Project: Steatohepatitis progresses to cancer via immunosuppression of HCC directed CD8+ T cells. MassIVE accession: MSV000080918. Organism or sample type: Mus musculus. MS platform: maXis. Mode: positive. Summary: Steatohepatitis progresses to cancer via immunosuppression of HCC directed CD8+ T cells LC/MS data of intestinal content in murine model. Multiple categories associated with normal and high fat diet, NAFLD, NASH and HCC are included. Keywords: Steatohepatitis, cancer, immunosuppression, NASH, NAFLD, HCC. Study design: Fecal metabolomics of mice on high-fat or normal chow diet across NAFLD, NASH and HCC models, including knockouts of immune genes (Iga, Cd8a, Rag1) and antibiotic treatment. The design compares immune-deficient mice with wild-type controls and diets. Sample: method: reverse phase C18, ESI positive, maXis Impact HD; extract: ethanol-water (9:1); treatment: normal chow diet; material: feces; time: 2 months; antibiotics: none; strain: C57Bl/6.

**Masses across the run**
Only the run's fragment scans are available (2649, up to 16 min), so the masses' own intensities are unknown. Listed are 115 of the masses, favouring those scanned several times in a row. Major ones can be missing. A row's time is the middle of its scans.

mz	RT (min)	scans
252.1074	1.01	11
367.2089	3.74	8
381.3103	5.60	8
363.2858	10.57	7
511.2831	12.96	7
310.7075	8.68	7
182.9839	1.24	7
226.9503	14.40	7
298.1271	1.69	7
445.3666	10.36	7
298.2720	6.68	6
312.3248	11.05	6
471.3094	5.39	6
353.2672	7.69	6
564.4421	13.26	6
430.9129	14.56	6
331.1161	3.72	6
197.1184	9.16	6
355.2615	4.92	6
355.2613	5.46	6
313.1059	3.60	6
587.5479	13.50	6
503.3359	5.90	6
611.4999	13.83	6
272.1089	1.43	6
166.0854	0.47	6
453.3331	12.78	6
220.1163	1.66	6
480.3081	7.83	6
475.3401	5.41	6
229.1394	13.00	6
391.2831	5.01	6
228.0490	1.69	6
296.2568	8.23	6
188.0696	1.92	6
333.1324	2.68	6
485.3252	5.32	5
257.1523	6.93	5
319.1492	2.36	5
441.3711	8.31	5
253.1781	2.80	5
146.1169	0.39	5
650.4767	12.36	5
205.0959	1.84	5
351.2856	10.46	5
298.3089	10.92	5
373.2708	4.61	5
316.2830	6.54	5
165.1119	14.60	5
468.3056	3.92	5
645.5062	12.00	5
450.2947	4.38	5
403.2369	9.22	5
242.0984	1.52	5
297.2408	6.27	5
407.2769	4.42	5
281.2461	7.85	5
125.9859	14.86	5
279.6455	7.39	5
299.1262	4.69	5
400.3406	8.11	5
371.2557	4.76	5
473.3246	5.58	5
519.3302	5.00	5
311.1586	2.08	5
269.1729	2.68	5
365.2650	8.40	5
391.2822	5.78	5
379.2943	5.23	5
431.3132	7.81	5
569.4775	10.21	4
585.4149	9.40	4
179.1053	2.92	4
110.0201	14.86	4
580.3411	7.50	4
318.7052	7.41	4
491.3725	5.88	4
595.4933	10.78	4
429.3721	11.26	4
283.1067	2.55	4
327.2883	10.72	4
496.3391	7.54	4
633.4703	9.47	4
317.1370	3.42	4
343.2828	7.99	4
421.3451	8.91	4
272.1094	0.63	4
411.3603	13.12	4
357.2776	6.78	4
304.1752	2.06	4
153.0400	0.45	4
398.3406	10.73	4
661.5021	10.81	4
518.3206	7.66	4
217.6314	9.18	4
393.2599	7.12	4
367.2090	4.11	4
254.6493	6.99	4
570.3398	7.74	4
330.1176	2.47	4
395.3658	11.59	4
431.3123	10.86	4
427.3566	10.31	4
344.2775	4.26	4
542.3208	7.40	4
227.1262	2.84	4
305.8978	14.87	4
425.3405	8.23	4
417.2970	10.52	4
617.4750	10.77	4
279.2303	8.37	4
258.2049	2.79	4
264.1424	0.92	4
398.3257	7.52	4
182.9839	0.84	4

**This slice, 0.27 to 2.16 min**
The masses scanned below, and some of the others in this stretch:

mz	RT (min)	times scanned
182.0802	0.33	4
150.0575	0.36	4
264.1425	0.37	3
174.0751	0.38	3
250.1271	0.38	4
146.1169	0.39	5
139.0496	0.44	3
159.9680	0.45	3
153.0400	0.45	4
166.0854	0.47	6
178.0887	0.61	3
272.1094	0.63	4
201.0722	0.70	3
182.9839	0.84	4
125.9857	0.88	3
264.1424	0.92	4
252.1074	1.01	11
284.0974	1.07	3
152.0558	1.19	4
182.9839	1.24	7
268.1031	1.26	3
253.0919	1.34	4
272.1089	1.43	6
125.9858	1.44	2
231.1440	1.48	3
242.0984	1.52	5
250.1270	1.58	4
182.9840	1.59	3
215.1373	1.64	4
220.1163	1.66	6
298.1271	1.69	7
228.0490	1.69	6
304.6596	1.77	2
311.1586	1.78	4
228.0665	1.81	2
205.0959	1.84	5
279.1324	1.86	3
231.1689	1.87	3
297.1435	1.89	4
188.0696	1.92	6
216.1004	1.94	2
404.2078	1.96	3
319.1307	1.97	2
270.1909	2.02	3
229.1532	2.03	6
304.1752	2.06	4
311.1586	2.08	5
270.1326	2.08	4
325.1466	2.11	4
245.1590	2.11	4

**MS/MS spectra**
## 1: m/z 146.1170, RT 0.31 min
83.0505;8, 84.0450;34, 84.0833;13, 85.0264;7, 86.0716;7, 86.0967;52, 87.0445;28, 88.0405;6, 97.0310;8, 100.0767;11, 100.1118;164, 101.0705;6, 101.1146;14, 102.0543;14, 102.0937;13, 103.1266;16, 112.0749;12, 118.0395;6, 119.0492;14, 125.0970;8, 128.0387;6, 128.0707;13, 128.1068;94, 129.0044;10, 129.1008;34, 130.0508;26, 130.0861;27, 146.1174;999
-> Ion formula C7H16NO2+; adduct and structure open. Confidence 1.00.
Fragment ions: 84.0450 C4H6NO+ | 86.0967 C5H12N+ loss of C2H4O2 | 87.0445 C4H7O2+ loss of C3H9N | 100.0767 C5H10NO+ loss of C2H6O | 100.1118 C6H14N+ loss of CH2O2 | 102.0543 C4H8NO2+ loss of C3H8 | 112.0749 C6H10NO+ | 128.1068 C7H14NO+ loss of H2O | 130.0861 C6H12NO2+ loss of CH4 | 146.1174 C7H16NO2+ precursor

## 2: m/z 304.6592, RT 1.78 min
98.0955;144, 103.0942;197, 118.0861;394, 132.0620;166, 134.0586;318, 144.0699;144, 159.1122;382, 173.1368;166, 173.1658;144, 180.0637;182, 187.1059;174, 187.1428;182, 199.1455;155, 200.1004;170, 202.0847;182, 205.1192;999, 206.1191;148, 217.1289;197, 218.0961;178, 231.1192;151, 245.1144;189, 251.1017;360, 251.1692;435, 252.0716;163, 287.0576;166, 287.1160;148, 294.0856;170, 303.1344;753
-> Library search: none. No formula scored well. Small ions: 98.0955 C6H12N+.

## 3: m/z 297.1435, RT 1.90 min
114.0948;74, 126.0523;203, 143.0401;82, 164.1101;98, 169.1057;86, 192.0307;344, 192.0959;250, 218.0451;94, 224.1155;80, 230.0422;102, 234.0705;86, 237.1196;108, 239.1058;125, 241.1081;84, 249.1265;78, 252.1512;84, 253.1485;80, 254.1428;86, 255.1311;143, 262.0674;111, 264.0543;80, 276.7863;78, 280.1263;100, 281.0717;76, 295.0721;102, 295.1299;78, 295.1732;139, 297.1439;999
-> Best ion formula, uncertain: C14H21N2O5+. A better scan would help confirm this.

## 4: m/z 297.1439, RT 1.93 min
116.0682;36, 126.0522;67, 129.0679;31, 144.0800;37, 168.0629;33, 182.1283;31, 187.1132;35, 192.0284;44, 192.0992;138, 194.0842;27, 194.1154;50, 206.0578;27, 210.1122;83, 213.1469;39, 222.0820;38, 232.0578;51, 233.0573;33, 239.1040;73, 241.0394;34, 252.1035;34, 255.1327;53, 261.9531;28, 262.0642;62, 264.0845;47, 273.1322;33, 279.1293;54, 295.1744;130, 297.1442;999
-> Best ion formula, uncertain: C14H21N2O5+. A better scan would help confirm this.

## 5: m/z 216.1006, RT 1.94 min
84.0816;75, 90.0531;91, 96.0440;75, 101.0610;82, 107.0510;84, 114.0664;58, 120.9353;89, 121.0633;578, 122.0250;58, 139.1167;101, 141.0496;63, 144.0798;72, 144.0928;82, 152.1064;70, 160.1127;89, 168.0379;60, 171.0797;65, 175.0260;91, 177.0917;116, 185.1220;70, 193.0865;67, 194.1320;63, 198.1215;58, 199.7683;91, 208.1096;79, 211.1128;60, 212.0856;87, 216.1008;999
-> Best ion formula, uncertain: C13H14NO2+. Confidence 0.60.
Fragment ions: 84.0816 C5H10N+ | 90.0531 C3H8NO2+ | 96.0440 C5H6NO+ | 121.0633 C8H9O+ loss of C5H5NO | 144.0798 C10H10N+ loss of C3H4O2 | 160.1127 C11H14N+ loss of C2O2 | 171.0797 C12H11O+ loss of CH3NO | 177.0917 C11H13O2+ loss of C2HN | 216.1008 C13H14NO2+ precursor

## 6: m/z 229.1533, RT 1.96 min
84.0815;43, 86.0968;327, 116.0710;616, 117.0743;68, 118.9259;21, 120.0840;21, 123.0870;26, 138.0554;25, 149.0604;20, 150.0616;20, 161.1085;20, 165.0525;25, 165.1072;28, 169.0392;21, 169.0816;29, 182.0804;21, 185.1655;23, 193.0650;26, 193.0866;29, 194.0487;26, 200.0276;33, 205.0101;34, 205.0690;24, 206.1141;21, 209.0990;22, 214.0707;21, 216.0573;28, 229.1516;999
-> C11H21N2O3+; most likely C11H20N2O3 as [M+H]+. No structure assigned. A better scan would help confirm this. Confidence 0.90.
Fragment ions: 84.0815 C5H10N+ | 86.0968 C5H12N+ | 116.0710 C5H10NO2+ | 229.1516 C11H21N2O3+ precursor

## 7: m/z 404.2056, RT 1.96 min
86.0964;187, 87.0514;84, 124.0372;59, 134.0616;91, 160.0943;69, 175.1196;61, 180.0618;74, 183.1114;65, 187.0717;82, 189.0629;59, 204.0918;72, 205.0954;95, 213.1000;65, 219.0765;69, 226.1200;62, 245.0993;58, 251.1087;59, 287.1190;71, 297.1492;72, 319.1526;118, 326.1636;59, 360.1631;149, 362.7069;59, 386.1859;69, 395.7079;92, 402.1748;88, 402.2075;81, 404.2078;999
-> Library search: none. No formula scored well. Small ions: 86.0964 C5H12N+.

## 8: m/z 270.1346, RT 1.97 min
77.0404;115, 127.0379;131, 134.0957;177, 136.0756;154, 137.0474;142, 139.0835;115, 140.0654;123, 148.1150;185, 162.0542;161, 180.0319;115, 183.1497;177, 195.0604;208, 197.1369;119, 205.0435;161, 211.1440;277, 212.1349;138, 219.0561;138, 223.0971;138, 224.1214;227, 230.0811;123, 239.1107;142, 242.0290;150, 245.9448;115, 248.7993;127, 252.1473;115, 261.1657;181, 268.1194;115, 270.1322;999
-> Best ion formula, uncertain: C13H20NO5+. A better scan would help confirm this.

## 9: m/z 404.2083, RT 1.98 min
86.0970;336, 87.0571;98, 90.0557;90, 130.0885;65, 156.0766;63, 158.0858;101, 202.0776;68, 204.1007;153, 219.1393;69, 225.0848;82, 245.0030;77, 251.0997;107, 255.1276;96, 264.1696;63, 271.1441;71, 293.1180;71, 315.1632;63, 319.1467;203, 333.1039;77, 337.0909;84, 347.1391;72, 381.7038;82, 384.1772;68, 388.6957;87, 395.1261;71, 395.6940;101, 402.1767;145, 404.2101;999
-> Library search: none. No formula scored well. Small ions: 90.0557 C3H8NO2+, 86.0970 C5H12N+.

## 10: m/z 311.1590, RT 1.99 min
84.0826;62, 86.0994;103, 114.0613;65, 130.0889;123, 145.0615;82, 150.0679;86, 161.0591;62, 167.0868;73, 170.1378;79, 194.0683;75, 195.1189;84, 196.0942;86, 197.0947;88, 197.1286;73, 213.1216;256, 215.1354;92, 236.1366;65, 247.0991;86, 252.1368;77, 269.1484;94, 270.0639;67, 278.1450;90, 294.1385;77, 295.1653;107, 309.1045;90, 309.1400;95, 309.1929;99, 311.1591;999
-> Best ion formula, uncertain: C15H23N2O5+. A better scan would help confirm this.

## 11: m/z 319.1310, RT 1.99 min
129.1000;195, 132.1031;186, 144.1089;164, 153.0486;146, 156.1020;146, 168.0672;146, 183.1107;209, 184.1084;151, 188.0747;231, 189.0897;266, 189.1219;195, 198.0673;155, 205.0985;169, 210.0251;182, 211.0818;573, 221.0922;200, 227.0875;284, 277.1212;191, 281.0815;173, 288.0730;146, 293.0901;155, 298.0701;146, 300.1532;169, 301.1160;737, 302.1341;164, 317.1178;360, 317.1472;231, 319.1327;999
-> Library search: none. No formula scored well. Mass differences fit C2H2O to 277.1212.

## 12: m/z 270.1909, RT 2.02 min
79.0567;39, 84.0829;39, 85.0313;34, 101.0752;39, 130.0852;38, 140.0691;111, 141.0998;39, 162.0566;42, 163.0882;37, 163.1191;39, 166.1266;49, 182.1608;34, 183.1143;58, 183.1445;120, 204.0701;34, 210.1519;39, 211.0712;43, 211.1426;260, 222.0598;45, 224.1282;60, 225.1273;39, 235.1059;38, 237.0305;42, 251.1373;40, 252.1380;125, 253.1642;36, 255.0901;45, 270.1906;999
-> Best ion formula, uncertain: C12H24N5O2+. A better scan would help confirm this.

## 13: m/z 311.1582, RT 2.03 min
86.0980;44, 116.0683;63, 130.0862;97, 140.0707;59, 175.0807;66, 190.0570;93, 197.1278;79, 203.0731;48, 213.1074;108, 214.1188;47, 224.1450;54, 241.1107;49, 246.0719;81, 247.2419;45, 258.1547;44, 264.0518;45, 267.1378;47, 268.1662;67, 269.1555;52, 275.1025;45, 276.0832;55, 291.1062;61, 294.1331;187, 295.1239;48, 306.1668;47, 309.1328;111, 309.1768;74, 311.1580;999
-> Best ion formula, uncertain: C15H23N2O5+. A better scan would help confirm this.

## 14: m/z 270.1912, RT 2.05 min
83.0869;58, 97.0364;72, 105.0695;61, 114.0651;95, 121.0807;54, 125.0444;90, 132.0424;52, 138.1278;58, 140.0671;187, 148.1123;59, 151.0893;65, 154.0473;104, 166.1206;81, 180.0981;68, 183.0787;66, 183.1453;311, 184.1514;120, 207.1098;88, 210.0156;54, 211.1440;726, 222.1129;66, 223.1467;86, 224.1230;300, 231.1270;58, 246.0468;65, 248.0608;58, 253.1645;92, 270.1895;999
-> Best ion formula, uncertain: C12H24N5O2+. A better scan would help confirm this. Confidence 0.70.
Ranked candidates for C12H23N5O2 [M+H]+: cyclo(L-Leu-Arg), CC(C)CC1NC(=O)C(CCCNC(=N)N)NC1=O 25% | CCC(C)C1NC(=O)C(CCCNC(=N)N)NC1=O (in silico) 3% | other 72%
Fragment ions: 105.0695 C8H9+ | 114.0651 C4H8N3O+ | 125.0444 C4H5N4O+ | 138.1278 C9H16N+ | 148.1123 C10H14N+ | 211.1440 C11H19N2O2+ loss of CH5N3 | 253.1645 C12H21N4O2+ loss of NH3 | 270.1895 C12H24N5O2+ precursor

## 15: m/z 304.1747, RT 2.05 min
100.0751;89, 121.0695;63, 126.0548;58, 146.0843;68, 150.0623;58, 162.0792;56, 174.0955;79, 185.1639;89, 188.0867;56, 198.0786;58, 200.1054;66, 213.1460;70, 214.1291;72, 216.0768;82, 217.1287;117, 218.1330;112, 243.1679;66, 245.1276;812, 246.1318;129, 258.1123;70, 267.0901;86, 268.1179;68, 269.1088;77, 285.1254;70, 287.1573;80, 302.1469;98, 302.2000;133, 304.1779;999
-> [M+H]+ of C15H21N5O2; a weak lead is N=C(N)NCCCC1NC(=O)C(Cc2ccccc2)NC1=O or something close to it. A better scan would help confirm this. Confidence 0.63.
Fragment ions: 100.0751 C5H10NO+ | 126.0548 C6H8NO2+ | 200.1054 C13H14NO+ | 214.1291 C8H16N5O2+ loss of C7H6 | 216.0768 C11H10N3O2+ loss of C4H12N2 | 245.1276 C14H17N2O2+ loss of CH5N3 | 304.1779 C15H22N5O2+ precursor

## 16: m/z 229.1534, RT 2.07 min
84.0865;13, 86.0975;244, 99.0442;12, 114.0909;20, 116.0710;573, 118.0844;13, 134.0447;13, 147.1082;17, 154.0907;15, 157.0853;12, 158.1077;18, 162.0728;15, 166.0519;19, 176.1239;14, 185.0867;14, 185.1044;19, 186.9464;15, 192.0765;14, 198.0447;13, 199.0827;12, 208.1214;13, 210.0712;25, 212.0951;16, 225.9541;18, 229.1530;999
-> C11H21N2O3+; most likely C11H20N2O3 as [M+H]+. No structure assigned. Confidence 0.83. Likely class: Carboxylic acids and derivatives. A better scan would help confirm this.
Fragment ions: 86.0975 C5H12N+ | 116.0710 C5H10NO2+ | 229.1530 C11H21N2O3+ precursor

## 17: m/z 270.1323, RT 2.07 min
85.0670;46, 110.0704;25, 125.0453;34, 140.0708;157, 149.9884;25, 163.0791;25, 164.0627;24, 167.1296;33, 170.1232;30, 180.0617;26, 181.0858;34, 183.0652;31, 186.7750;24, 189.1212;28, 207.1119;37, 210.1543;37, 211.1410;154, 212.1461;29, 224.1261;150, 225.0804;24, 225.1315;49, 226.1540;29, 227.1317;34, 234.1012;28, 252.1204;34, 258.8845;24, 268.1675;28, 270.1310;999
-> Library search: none. No formula scored well. Mass differences fit H2O to 252.1204, CH2O2 to 224.1261.

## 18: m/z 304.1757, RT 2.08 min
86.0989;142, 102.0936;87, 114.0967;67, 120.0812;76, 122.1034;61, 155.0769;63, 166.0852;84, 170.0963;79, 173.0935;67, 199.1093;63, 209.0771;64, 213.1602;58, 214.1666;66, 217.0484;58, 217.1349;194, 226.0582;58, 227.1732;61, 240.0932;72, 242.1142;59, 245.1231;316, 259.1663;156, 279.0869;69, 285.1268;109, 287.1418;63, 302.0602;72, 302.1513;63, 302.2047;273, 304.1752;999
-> Ion formula C15H22N5O2+; adduct and structure open. A better scan would help confirm this.

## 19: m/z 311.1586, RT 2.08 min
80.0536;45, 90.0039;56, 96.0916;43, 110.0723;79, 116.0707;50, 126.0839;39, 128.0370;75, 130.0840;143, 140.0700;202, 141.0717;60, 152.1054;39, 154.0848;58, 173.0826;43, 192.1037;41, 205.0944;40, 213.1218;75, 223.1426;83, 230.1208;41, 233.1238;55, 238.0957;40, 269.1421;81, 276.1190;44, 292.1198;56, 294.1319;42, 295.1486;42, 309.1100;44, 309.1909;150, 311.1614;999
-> Best ion formula, uncertain: C15H23N2O5+. A better scan would help confirm this.

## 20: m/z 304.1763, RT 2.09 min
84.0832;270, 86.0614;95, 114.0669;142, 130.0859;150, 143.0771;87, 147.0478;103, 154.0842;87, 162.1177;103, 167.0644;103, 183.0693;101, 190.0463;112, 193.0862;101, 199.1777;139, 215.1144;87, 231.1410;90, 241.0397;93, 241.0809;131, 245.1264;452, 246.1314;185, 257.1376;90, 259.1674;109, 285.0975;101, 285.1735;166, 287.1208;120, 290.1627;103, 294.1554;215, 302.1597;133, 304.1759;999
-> Ion formula C15H22N5O2+; adduct and structure open. A better scan would help confirm this.

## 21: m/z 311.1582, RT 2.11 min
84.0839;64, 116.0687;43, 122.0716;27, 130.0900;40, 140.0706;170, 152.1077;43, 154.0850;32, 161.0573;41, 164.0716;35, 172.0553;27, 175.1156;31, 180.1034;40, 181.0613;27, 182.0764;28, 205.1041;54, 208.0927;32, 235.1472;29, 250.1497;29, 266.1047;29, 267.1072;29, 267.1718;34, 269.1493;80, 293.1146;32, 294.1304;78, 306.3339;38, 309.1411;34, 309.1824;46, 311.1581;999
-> Best ion formula, uncertain: C15H23N2O5+. A better scan would help confirm this.

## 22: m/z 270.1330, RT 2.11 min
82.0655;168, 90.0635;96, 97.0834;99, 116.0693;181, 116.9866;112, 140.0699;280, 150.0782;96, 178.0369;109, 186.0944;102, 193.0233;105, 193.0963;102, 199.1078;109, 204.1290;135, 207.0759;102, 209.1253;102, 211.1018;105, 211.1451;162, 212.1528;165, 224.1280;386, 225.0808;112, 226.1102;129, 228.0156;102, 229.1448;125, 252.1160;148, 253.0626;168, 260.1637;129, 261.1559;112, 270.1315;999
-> Best ion formula, uncertain: C13H20NO5+.

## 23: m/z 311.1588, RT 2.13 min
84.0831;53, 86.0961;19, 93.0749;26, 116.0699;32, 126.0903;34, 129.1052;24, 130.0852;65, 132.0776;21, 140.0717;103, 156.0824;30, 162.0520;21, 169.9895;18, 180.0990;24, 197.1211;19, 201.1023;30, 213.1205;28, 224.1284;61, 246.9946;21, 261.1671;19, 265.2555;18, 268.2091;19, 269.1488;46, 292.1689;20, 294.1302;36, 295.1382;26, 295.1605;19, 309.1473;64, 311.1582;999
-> Best ion formula, uncertain: C15H23N2O5+. A better scan would help confirm this.

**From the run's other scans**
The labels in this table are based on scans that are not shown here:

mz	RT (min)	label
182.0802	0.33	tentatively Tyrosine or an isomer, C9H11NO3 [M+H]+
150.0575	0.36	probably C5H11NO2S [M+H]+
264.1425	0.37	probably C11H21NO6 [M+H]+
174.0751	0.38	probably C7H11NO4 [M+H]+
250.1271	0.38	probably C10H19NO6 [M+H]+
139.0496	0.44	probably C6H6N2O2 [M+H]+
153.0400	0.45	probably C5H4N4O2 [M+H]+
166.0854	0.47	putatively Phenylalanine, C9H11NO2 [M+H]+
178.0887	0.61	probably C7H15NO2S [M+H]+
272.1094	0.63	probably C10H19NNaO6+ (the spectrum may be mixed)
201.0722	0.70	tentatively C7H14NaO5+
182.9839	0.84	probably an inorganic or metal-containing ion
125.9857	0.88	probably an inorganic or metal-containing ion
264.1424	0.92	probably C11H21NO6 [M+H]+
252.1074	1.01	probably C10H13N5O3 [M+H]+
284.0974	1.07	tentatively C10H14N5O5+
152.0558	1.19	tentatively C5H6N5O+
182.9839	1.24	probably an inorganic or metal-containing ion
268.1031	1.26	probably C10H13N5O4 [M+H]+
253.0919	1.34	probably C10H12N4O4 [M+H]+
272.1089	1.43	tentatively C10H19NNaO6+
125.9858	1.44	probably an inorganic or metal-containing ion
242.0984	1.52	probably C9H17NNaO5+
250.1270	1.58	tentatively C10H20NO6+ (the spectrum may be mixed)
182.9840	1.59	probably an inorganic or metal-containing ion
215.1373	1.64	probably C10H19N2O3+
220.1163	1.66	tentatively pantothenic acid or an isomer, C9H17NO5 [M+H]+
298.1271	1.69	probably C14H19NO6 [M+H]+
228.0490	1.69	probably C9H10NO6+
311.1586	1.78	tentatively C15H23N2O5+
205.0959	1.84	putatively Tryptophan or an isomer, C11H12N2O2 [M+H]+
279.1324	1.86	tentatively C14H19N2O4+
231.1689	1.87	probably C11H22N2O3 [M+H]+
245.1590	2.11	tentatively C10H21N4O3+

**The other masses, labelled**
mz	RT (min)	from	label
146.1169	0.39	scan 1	C7H16NO2+
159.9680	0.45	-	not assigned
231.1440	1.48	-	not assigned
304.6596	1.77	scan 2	not assigned
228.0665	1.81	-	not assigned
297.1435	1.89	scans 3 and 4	tentatively C14H21N2O5+
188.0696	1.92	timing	probably [M+H-NH3]+ of the molecule that gives 205.0959 (putatively Tryptophan or an isomer)
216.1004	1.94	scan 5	tentatively C13H14NO2+
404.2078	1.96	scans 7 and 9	not assigned
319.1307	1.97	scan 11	not assigned
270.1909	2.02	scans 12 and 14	tentatively C12H24N5O2+
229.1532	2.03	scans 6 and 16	probably C11H20N2O3 [M+H]+
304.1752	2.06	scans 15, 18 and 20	tentatively N=C(N)NCCCC1NC(=O)C(Cc2ccccc2)NC1=O or an isomer, C15H21N5O2 [M+H]+
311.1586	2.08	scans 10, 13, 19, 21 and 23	tentatively C15H23N2O5+
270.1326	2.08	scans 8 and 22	tentatively C13H20NO5+
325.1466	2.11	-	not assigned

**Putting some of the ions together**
- At 1.84 min, 2 masses probably come from one molecule, putatively Tryptophan or an isomer (C11H12N2O2): 205.0959 [M+H]+ and 188.0696 [M+H-NH3]+.